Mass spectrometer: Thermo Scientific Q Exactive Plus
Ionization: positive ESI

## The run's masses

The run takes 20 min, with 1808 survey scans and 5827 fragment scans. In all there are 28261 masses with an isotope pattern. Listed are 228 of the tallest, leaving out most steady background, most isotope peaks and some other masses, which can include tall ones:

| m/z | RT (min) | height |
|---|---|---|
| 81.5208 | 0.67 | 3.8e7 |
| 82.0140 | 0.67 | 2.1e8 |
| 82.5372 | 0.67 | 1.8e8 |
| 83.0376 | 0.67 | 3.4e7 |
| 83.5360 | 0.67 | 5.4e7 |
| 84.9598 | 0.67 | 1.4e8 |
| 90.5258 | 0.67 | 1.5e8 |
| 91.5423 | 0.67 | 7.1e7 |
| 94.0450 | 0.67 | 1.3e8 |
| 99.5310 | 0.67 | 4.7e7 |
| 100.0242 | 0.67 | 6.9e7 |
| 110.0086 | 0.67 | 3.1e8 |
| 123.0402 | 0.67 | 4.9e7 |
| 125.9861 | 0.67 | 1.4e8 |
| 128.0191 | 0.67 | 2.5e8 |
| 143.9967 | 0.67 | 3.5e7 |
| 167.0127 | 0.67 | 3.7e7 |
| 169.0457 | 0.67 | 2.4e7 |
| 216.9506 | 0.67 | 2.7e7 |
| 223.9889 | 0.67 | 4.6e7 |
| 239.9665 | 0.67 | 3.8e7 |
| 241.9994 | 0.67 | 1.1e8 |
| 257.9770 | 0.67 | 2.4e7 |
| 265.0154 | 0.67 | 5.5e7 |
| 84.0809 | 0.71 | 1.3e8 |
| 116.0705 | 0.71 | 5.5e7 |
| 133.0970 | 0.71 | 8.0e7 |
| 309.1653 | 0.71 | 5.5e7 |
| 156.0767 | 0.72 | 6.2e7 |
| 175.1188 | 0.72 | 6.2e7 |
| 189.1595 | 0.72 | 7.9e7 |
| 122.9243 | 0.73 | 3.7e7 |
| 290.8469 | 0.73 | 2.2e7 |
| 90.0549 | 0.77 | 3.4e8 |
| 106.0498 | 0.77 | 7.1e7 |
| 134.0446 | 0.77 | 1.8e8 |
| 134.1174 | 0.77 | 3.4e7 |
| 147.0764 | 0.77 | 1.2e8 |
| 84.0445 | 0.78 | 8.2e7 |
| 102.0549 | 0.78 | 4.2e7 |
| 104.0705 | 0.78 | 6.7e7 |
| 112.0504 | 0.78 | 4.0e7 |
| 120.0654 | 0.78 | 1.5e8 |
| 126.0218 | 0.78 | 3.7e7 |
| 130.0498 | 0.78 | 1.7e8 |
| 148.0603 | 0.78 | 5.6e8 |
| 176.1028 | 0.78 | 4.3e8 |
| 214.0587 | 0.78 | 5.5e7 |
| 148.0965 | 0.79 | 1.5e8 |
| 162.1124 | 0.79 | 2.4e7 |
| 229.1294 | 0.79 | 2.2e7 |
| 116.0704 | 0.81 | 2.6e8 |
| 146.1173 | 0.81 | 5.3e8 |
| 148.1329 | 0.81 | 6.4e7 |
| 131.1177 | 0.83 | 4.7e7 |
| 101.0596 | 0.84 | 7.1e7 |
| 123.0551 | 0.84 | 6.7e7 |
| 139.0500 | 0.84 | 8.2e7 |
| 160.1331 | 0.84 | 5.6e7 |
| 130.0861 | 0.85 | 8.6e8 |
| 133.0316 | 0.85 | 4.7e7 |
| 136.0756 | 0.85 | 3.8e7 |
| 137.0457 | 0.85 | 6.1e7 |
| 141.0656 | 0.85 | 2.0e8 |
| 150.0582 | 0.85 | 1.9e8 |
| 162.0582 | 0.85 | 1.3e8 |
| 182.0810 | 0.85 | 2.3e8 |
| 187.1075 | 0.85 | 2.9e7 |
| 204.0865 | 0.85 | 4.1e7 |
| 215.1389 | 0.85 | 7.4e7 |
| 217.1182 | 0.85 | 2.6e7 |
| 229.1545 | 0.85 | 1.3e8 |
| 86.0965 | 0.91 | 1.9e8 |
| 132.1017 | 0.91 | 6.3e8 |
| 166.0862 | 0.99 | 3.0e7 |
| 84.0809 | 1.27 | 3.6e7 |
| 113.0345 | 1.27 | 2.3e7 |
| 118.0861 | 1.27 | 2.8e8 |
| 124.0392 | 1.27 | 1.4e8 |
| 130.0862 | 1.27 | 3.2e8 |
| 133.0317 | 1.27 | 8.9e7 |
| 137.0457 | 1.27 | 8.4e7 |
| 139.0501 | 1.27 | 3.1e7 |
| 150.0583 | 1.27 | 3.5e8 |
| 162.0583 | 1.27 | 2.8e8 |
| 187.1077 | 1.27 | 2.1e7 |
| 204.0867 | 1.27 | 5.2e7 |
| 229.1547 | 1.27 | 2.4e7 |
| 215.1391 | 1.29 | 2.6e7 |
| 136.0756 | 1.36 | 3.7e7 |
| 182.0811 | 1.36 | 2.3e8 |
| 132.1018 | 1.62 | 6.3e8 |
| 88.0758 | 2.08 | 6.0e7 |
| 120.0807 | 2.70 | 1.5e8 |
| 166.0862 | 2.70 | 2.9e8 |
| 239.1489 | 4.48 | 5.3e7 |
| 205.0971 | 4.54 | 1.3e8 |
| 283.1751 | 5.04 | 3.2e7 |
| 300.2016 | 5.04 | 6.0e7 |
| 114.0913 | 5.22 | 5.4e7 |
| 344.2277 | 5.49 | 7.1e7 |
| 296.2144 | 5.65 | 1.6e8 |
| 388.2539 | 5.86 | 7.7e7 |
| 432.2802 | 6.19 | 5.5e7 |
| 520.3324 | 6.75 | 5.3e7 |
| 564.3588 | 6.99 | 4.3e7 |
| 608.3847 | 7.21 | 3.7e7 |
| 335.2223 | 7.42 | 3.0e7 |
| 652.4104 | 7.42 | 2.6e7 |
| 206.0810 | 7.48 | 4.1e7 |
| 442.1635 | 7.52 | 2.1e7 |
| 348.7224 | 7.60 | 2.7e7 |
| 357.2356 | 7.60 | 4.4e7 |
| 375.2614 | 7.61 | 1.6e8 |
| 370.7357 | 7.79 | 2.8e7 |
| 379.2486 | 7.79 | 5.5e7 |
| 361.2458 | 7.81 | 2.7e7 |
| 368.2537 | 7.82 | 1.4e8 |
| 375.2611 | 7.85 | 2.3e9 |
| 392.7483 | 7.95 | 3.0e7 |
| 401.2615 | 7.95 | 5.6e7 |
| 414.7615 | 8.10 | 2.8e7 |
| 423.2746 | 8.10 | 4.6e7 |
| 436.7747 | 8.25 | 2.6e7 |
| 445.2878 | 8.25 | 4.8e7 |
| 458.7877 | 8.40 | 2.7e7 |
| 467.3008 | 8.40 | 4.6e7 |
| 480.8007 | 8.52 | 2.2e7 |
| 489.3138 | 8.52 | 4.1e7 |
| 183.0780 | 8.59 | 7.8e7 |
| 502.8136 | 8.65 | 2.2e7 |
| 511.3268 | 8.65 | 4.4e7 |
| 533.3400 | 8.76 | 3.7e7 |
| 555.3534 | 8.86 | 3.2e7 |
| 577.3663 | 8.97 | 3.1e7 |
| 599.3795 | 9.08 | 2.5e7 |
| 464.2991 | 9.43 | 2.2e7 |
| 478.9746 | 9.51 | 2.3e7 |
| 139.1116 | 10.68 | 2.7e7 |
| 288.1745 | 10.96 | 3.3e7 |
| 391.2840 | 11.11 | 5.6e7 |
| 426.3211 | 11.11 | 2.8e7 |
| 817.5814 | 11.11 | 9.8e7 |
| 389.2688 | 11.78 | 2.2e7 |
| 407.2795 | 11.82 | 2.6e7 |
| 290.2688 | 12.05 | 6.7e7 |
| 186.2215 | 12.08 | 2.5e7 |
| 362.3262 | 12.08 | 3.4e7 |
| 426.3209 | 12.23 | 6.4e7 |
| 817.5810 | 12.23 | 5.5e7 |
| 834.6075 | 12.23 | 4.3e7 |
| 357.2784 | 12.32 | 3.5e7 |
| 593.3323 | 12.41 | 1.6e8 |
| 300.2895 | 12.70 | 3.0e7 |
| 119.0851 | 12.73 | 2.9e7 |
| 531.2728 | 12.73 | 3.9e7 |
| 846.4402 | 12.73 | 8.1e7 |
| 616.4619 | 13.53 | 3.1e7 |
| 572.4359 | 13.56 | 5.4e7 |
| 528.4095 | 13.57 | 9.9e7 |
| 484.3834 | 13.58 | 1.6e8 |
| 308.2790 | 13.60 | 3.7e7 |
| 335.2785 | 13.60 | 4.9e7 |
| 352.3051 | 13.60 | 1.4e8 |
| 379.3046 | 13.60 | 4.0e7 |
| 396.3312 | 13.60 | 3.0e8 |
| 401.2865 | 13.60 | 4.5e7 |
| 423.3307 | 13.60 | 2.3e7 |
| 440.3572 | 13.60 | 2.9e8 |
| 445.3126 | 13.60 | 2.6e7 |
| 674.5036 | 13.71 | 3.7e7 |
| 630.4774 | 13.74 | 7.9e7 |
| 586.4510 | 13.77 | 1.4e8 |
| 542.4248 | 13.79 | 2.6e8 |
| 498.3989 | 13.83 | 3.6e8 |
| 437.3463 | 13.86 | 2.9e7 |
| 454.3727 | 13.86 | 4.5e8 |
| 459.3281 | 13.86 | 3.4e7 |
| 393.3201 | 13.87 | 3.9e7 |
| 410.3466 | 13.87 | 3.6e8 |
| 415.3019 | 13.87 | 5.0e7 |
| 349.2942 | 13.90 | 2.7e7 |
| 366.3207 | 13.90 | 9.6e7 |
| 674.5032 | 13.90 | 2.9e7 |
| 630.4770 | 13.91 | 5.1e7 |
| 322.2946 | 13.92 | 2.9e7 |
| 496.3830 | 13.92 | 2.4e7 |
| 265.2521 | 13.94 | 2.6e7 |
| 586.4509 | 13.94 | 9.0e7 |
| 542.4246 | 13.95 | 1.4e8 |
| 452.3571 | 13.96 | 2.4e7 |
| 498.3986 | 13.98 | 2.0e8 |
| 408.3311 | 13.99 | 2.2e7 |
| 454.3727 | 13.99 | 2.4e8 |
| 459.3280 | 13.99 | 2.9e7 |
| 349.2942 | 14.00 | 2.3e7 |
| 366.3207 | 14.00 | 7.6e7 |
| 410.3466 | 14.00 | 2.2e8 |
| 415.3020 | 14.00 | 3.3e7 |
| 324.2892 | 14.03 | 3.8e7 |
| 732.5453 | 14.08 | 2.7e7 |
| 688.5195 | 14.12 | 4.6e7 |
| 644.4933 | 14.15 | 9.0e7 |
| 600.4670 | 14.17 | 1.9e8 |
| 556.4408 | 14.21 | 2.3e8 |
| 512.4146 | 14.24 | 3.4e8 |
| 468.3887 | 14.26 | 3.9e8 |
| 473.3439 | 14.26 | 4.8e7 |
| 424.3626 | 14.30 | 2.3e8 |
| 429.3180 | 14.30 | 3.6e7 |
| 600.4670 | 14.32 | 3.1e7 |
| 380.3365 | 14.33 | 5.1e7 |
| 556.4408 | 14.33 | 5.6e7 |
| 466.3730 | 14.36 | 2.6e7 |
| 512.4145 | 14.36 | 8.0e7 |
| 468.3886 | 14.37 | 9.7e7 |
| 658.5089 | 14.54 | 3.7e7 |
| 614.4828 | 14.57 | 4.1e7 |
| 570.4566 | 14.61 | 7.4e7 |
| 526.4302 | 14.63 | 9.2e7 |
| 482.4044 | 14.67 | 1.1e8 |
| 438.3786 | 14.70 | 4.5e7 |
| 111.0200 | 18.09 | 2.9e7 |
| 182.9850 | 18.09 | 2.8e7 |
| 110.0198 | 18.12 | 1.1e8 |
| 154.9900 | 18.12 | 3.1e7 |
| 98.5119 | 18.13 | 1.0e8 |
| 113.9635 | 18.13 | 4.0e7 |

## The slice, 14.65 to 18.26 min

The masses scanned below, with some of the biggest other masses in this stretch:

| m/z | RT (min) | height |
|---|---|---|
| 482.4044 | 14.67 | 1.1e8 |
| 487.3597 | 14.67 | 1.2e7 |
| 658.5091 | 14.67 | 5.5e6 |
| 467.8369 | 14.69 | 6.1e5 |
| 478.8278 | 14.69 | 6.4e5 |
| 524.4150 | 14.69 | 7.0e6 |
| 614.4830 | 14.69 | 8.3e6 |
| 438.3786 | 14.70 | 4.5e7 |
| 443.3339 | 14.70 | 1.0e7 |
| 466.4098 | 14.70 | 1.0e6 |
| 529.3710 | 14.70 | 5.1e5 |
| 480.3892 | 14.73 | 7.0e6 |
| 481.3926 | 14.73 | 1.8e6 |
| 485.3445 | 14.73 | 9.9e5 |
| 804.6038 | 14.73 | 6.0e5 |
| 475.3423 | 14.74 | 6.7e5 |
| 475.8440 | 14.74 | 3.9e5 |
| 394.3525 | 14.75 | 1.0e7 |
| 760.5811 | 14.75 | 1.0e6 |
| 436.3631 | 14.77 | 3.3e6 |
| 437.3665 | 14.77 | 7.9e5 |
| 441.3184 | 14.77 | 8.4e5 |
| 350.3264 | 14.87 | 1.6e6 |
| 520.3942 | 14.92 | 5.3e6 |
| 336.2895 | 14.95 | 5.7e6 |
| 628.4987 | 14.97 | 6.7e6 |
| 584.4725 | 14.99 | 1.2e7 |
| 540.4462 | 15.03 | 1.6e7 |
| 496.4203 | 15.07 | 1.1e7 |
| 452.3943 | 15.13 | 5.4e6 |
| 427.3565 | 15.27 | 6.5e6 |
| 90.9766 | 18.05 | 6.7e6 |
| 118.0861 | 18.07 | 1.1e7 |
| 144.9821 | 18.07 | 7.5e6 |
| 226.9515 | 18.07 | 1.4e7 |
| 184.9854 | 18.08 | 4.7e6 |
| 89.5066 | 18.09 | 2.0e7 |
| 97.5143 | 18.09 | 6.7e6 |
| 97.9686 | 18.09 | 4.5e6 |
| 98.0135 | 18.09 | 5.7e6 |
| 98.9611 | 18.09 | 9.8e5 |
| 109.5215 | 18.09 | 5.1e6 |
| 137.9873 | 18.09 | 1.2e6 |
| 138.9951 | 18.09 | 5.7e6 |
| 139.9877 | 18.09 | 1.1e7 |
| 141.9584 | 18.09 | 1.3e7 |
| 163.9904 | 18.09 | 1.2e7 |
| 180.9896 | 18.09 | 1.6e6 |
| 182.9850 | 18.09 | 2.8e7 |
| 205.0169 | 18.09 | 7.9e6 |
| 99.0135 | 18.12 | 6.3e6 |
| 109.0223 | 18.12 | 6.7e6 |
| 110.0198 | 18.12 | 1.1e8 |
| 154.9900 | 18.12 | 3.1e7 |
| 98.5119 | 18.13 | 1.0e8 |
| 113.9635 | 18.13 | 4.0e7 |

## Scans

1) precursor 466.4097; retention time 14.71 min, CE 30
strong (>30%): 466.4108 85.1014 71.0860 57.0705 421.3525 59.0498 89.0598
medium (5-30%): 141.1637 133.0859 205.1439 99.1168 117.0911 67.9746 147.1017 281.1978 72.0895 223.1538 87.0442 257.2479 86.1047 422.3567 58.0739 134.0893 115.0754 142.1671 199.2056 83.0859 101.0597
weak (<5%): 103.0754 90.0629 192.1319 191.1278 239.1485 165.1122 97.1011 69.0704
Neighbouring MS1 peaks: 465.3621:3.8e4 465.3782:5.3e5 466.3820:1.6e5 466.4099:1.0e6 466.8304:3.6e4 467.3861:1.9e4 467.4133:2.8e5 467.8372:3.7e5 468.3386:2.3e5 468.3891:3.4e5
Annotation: Tentative composition C25H56NO6+.
Ranked candidates for C25H52O6 [M+NH4]+: 12% CCCCCCCCCCOCC(C)OCC(C)OCC(C)OCC(C)OCC(C)O (in silico); 6% CCCCCCCCCCCCOCC(C)OCC(C)OCC(C)OCCOCCO; 4% CCCCCCCCCCOC(C)COC(C)COC(C)COC(C)COC(C)CO; 78% none of these
Annotated peaks: m/z 57.0705 C4H9+; m/z 59.0498 C3H7O+; m/z 69.0704 C5H9+; m/z 71.0860 C5H11+; m/z 83.0859 C6H11+; m/z 85.1014 C6H13+; m/z 87.0442 C4H7O2+; m/z 97.1011 C7H13+; m/z 99.1168 C7H15+; m/z 101.0597 C5H9O2+; m/z 103.0754 C5H11O2+; m/z 115.0754 C6H11O2+; m/z 117.0911 C6H13O2+; m/z 141.1637 C10H21+; m/z 147.1017 C7H15O3+; m/z 165.1122 C7H17O4+; m/z 191.1278 C9H19O4+; m/z 199.2056 C13H27O+; m/z 205.1439 C10H21O4+; m/z 223.1538 C10H23O5+; m/z 239.1485 C10H23O6+; m/z 421.3525 C23H49O6+ (C2H7N lost); m/z 466.4108 precursor

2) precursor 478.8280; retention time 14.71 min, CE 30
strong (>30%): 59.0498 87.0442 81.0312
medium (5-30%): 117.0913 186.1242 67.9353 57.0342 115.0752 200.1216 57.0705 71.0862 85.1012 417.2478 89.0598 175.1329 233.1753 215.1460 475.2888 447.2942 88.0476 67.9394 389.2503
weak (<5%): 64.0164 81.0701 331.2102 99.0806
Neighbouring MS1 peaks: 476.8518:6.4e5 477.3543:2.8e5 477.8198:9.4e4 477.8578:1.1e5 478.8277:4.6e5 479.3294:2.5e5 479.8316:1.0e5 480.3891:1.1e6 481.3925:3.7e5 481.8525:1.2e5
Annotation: Small ions: 117.0913 C6H13O2+, 115.0752 C6H11O2+, 89.0598 C4H9O2+, 87.0442 C4H7O2+, 85.1012 C6H13+, 71.0862 C5H11+, 59.0498 C3H7O+, 57.0705 C4H9+. No confident formula. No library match.

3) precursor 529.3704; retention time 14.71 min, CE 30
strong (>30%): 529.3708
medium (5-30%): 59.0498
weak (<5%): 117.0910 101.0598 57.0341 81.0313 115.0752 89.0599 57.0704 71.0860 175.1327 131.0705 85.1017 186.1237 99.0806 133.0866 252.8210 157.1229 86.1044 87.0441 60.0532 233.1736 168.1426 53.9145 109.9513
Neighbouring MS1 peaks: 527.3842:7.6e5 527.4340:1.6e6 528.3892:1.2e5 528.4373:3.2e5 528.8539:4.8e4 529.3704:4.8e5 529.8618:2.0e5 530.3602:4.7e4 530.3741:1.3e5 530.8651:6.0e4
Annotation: Small ions: 157.1229 C9H17O2+, 131.0705 C6H11O3+, 117.0910 C6H13O2+, 115.0752 C6H11O2+, 101.0598 C5H9O2+, 99.0806 C6H11O+, 89.0599 C4H9O2+, 87.0441 C4H7O2+, 85.1017 C6H13+, 71.0860 C5H11+, 59.0498 C3H7O+, 57.0704 C4H9+, 57.0341 C3H5O+. Possible markers: 89.0599 (polyethylene glycol unit). Tentative formulas, best first: C27H54NaO8+ 0.30. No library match.

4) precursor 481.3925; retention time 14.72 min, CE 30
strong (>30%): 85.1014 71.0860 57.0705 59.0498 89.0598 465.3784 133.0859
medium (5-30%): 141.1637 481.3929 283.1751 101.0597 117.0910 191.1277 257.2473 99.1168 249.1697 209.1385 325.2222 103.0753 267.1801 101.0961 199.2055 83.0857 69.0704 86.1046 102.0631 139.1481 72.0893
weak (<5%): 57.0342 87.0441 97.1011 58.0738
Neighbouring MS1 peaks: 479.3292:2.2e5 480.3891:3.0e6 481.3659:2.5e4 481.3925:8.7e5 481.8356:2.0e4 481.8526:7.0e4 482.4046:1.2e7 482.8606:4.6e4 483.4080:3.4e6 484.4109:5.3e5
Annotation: Tentative composition C25H54NO7+. The selected precursor is its M+1 isotope peak.

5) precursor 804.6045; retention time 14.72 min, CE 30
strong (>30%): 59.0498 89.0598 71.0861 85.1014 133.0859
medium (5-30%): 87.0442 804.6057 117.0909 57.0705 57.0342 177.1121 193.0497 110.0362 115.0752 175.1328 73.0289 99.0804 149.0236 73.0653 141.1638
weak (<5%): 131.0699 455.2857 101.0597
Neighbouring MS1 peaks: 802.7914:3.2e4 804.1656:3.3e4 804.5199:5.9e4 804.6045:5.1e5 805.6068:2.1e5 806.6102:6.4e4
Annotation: C40H86NO14+; most likely C40H82O14 as [M+NH4]+. No structure assigned.
Ranked candidates for C40H82O14 [M+NH4]+: 15% CCCCCCCCCCOCC(C)OCC(C)OCC(C)OCC(C)OCCOCCOCCOCCOCCOCCOCCOCCOCCO (in silico); 85% none of these
Annotated peaks: m/z 57.0342 C3H5O+; m/z 57.0705 C4H9+; m/z 59.0498 C3H7O+; m/z 71.0861 C5H11+; m/z 73.0289 C3H5O2+; m/z 73.0653 C4H9O+; m/z 85.1014 C6H13+; m/z 87.0442 C4H7O2+; m/z 89.0598 C4H9O2+; m/z 99.0804 C6H11O+; m/z 101.0597 C5H9O2+; m/z 115.0752 C6H11O2+; m/z 117.0909 C6H13O2+; m/z 131.0699 C6H11O3+; m/z 141.1638 C10H21+; m/z 149.0236 C8H5O3+; m/z 175.1328 C9H19O3+; m/z 177.1121 C8H17O4+; m/z 193.0497 C10H9O4+; m/z 804.6057 precursor

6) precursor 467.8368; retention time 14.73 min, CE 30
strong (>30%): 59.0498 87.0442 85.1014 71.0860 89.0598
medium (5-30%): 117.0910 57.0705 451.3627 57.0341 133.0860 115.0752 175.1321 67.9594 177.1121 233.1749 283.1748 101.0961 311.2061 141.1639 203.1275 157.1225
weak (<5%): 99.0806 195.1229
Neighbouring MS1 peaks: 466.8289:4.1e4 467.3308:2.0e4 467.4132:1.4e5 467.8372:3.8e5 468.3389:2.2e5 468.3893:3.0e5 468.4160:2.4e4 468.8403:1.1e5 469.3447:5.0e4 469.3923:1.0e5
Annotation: Small ions: 157.1225 C9H17O2+, 141.1639 C10H21+, 117.0910 C6H13O2+, 115.0752 C6H11O2+, 101.0961 C6H13O+, 89.0598 C4H9O2+, 87.0442 C4H7O2+, 85.1014 C6H13+, 71.0860 C5H11+, 59.0498 C3H7O+, 57.0705 C4H9+, 57.0341 C3H5O+. Possible markers: 89.0598 (polyethylene glycol unit). No confident formula. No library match. The spectrum may be mixed.

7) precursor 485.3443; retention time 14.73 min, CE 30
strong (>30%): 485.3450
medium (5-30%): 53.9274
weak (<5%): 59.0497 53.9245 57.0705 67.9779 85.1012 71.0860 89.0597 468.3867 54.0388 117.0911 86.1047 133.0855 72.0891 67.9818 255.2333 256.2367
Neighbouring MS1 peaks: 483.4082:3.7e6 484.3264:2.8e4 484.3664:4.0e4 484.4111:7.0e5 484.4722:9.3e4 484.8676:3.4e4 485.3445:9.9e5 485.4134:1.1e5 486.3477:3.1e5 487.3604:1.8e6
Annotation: Tentative composition C25H50NaO7+. Another ion of the same compound would help confirm this.

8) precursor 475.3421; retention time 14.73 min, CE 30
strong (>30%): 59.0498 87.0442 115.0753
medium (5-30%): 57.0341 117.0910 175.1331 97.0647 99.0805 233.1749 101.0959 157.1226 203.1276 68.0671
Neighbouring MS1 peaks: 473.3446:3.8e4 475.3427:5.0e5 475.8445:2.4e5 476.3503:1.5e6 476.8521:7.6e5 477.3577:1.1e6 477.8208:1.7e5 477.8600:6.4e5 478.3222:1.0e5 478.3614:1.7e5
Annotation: Small ions: 157.1226 C9H17O2+, 117.0910 C6H13O2+, 115.0753 C6H11O2+, 101.0959 C6H13O+, 99.0805 C6H11O+, 97.0647 C6H9O+, 87.0442 C4H7O2+, 59.0498 C3H7O+. No confident formula. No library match.

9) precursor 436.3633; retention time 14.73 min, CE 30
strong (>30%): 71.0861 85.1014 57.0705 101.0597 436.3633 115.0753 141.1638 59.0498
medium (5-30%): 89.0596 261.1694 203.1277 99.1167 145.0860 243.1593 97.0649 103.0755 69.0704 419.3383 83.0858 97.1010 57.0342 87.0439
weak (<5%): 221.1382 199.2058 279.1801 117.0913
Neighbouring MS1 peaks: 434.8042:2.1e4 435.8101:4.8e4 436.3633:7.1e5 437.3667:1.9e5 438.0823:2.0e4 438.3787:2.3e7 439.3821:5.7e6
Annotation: C23H50NO6+; most likely C23H46O6 as [M+NH4]+. No structure assigned.
Annotated peaks: m/z 57.0342 C3H5O+; m/z 57.0705 C4H9+; m/z 59.0498 C3H7O+; m/z 69.0704 C5H9+; m/z 71.0861 C5H11+; m/z 83.0858 C6H11+; m/z 85.1014 C6H13+; m/z 87.0439 C4H7O2+; m/z 97.0649 C6H9O+; m/z 97.1010 C7H13+; m/z 99.1167 C7H15+; m/z 101.0597 C5H9O2+; m/z 103.0755 C5H11O2+; m/z 115.0753 C6H11O2+; m/z 117.0913 C6H13O2+; m/z 141.1638 C10H21+; m/z 145.0860 C7H13O3+; m/z 199.2058 C13H27O+; m/z 203.1277 C10H19O4+; m/z 279.1801 C13H27O6+; m/z 419.3383 C23H47O6+ (NH3 lost); m/z 436.3633 precursor

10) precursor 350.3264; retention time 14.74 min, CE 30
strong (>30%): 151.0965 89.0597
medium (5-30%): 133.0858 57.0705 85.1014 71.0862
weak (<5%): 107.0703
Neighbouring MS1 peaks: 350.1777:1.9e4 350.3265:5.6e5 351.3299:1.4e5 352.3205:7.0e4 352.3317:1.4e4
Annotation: Tentatively 2-[2-(2-tridecoxyethoxy)ethoxy]ethanol, CCCCCCCCCCCCCOCCOCCOCCO or a related isomer (C19H40O4, [M+NH4]+). Likely class: Organooxygen compounds.
Annotated peaks: m/z 57.0705 C4H9+; m/z 71.0862 C5H11+; m/z 85.1014 C6H13+; m/z 107.0703 C4H11O3+; m/z 151.0965 C6H15O4+

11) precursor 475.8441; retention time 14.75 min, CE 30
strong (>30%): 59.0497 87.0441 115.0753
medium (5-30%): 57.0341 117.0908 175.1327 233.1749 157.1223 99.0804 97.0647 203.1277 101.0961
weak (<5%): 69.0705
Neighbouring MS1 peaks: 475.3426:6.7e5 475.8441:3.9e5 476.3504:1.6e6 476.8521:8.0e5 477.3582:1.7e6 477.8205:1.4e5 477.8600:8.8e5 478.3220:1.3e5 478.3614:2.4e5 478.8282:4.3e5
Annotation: Small ions: 157.1223 C9H17O2+, 117.0908 C6H13O2+, 115.0753 C6H11O2+, 101.0961 C6H13O+, 99.0804 C6H11O+, 97.0647 C6H9O+, 87.0441 C4H7O2+, 59.0497 C3H7O+, 57.0341 C3H5O+. No confident formula. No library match. The spectrum may be mixed.

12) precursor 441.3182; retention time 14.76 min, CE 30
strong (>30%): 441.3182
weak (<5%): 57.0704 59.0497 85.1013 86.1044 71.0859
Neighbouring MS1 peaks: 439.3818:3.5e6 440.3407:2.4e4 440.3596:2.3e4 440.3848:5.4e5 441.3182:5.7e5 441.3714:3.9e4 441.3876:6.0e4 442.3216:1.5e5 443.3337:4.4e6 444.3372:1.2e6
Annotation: Elutes with scan 9, and the two masses fit one molecule, C23H46O6, as [M+NH4]+ there and [M+Na]+ here. That would make the ion C23H46NaO6+.
Annotated peaks: m/z 57.0704 C4H9+; m/z 59.0497 C3H7O+; m/z 71.0859 C5H11+; m/z 85.1013 C6H13+; m/z 441.3182 precursor

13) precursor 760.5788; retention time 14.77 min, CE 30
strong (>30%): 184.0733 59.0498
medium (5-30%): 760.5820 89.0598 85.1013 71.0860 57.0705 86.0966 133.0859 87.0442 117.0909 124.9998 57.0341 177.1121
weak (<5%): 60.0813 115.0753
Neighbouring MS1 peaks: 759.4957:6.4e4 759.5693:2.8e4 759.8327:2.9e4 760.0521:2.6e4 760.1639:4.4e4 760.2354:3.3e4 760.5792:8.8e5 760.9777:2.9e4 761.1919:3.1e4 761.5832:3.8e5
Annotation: Small ions: 117.0909 C6H13O2+, 89.0598 C4H9O2+, 87.0442 C4H7O2+, 86.0966 C5H12N+, 85.1013 C6H13+, 71.0860 C5H11+, 59.0498 C3H7O+, 57.0705 C4H9+, 57.0341 C3H5O+. Possible markers: 89.0598 (polyethylene glycol unit). No confident formula. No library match.

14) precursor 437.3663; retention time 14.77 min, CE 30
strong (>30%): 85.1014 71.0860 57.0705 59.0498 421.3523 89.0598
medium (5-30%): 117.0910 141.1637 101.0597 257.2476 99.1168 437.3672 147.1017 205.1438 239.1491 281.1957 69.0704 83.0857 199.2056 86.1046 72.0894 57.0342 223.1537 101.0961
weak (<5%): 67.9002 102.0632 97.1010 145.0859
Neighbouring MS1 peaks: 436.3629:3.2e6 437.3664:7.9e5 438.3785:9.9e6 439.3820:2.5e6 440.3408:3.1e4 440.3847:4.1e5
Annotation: C23H50NO6+; most likely C23H46O6 as [M+NH4]+. No structure assigned. The selected precursor is its M+1 isotope peak.

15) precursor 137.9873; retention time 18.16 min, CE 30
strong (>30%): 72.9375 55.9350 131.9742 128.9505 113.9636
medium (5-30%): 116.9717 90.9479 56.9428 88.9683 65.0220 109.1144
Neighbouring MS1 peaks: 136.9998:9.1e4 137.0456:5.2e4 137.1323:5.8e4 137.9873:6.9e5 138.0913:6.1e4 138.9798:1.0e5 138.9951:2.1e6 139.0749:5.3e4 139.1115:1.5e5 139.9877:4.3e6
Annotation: Likely inorganic or metal-containing ion.

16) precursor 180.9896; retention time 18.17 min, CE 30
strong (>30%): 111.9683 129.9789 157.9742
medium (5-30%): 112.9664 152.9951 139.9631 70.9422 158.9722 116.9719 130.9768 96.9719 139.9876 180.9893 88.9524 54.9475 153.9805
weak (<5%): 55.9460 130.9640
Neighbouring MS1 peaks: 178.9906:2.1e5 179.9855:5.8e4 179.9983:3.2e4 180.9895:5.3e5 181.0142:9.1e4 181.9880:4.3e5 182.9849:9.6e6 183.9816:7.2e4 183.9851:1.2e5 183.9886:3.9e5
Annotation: Likely inorganic or metal-containing ion.

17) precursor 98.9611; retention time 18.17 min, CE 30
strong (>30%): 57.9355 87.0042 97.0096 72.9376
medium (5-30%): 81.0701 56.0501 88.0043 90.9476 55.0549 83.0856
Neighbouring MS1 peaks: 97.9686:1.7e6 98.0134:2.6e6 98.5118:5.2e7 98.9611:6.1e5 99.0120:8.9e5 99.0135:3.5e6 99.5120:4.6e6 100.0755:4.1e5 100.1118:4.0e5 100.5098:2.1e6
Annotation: No confident formula. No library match. The spectrum may be mixed.

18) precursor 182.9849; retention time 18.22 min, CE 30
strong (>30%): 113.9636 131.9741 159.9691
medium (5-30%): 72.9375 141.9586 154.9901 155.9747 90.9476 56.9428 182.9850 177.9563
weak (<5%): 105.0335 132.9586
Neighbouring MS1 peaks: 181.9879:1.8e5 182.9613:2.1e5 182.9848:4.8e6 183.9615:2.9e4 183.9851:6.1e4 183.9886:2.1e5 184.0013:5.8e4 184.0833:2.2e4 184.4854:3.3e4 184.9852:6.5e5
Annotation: Likely inorganic or metal-containing ion.

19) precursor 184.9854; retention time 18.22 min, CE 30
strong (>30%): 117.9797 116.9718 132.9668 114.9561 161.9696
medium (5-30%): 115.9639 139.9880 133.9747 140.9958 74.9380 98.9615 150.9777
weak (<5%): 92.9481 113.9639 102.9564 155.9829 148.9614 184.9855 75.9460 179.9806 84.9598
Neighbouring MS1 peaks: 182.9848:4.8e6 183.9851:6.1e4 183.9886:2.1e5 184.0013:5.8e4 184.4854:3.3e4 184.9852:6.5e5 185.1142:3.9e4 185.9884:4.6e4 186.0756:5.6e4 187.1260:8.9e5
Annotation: Likely inorganic or metal-containing ion.

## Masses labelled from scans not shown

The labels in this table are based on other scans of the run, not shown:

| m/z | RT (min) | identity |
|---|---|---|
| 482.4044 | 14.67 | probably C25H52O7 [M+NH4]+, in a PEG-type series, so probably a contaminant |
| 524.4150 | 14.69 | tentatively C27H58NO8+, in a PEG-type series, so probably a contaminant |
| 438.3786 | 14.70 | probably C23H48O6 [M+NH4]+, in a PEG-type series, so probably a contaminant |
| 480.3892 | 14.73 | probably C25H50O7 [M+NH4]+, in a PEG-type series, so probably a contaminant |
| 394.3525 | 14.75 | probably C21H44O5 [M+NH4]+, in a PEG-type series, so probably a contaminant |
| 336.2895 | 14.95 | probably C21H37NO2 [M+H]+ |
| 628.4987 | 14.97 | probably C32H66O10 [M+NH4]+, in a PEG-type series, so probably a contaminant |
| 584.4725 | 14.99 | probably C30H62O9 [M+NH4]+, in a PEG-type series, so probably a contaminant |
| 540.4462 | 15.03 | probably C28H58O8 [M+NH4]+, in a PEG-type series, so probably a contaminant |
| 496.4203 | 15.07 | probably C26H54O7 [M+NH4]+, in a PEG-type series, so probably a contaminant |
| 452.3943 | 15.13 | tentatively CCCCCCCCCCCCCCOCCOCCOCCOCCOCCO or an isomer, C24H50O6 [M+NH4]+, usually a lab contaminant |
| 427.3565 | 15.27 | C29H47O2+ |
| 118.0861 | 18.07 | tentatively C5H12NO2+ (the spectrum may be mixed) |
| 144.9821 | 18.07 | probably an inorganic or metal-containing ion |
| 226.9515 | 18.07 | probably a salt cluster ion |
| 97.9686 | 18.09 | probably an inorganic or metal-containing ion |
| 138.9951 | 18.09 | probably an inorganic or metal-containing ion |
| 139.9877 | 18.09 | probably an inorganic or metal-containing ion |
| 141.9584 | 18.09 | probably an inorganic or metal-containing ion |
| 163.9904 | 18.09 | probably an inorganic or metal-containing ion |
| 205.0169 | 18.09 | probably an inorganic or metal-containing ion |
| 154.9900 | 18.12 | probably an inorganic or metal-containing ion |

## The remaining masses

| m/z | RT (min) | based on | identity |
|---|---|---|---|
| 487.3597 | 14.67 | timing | probably [M+Na]+ of the molecule that gives 482.4044 (C25H52O7), in a PEG-type series, so probably a contaminant |
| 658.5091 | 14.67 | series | likely a PEG-type polymer or detergent, in a series with steps of C2H4O |
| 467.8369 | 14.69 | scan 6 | unknown |
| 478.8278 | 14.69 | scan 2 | unknown |
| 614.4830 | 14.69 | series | likely a PEG-type polymer or detergent, in a series with steps of C2H4O |
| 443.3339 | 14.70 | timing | probably [M+Na]+ of the molecule that gives 438.3786 (C23H48O6), in a PEG-type series, so probably a contaminant |
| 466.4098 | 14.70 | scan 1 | tentatively C25H56NO6+ |
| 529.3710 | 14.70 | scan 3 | unknown |
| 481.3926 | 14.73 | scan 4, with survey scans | probably an isotope peak of 480.3892 |
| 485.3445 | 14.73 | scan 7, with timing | probably [M+Na]+ of the molecule that gives 480.3892 (C25H50O7), in a PEG-type series, so probably a contaminant |
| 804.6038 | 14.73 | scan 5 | probably C40H82O14 [M+NH4]+ |
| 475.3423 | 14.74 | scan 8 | unknown |
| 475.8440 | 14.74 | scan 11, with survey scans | probably an isotope peak of 475.3423 |
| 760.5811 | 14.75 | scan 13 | unknown |
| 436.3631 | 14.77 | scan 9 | probably C23H46O6 [M+NH4]+, in a PEG-type series, so probably a contaminant |
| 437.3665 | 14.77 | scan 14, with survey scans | probably an isotope peak of 436.3631 |
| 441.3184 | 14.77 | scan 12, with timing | probably [M+Na]+ of the molecule that gives 436.3631 (C23H46O6), in a PEG-type series, so probably a contaminant |
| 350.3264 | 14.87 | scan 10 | tentatively 2-[2-(2-tridecoxyethoxy)ethoxy]ethanol or an isomer, C19H40O4 [M+NH4]+, usually a lab contaminant |
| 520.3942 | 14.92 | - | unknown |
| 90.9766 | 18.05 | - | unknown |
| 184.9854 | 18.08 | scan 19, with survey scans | probably an isotope peak of 182.9850 |
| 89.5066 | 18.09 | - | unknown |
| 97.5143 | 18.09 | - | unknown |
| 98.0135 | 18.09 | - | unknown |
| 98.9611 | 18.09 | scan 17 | unknown |
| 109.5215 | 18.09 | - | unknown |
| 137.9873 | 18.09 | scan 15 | probably an inorganic or metal-containing ion |
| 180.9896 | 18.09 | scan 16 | probably an inorganic or metal-containing ion |
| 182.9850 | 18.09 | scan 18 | probably an inorganic or metal-containing ion |
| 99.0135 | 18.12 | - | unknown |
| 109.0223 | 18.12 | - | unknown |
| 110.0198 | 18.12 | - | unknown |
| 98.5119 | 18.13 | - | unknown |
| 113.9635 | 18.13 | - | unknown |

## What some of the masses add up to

- At 14.67 min, 2 masses probably come from one molecule, C25H52O7, in a PEG-type series, so probably a contaminant: 482.4044 [M+NH4]+ and 487.3597 [M+Na]+.
- At 14.70 min, 2 masses probably come from one molecule, C23H48O6, in a PEG-type series, so probably a contaminant: 438.3786 [M+NH4]+ and 443.3339 [M+Na]+.
- At 14.73 min, 2 masses probably come from one molecule, C25H50O7, in a PEG-type series, so probably a contaminant: 480.3892 [M+NH4]+ and 485.3445 [M+Na]+.
- At 14.77 min, 2 masses probably come from one molecule, C23H46O6, in a PEG-type series, so probably a contaminant: 436.3631 [M+NH4]+ and 441.3184 [M+Na]+.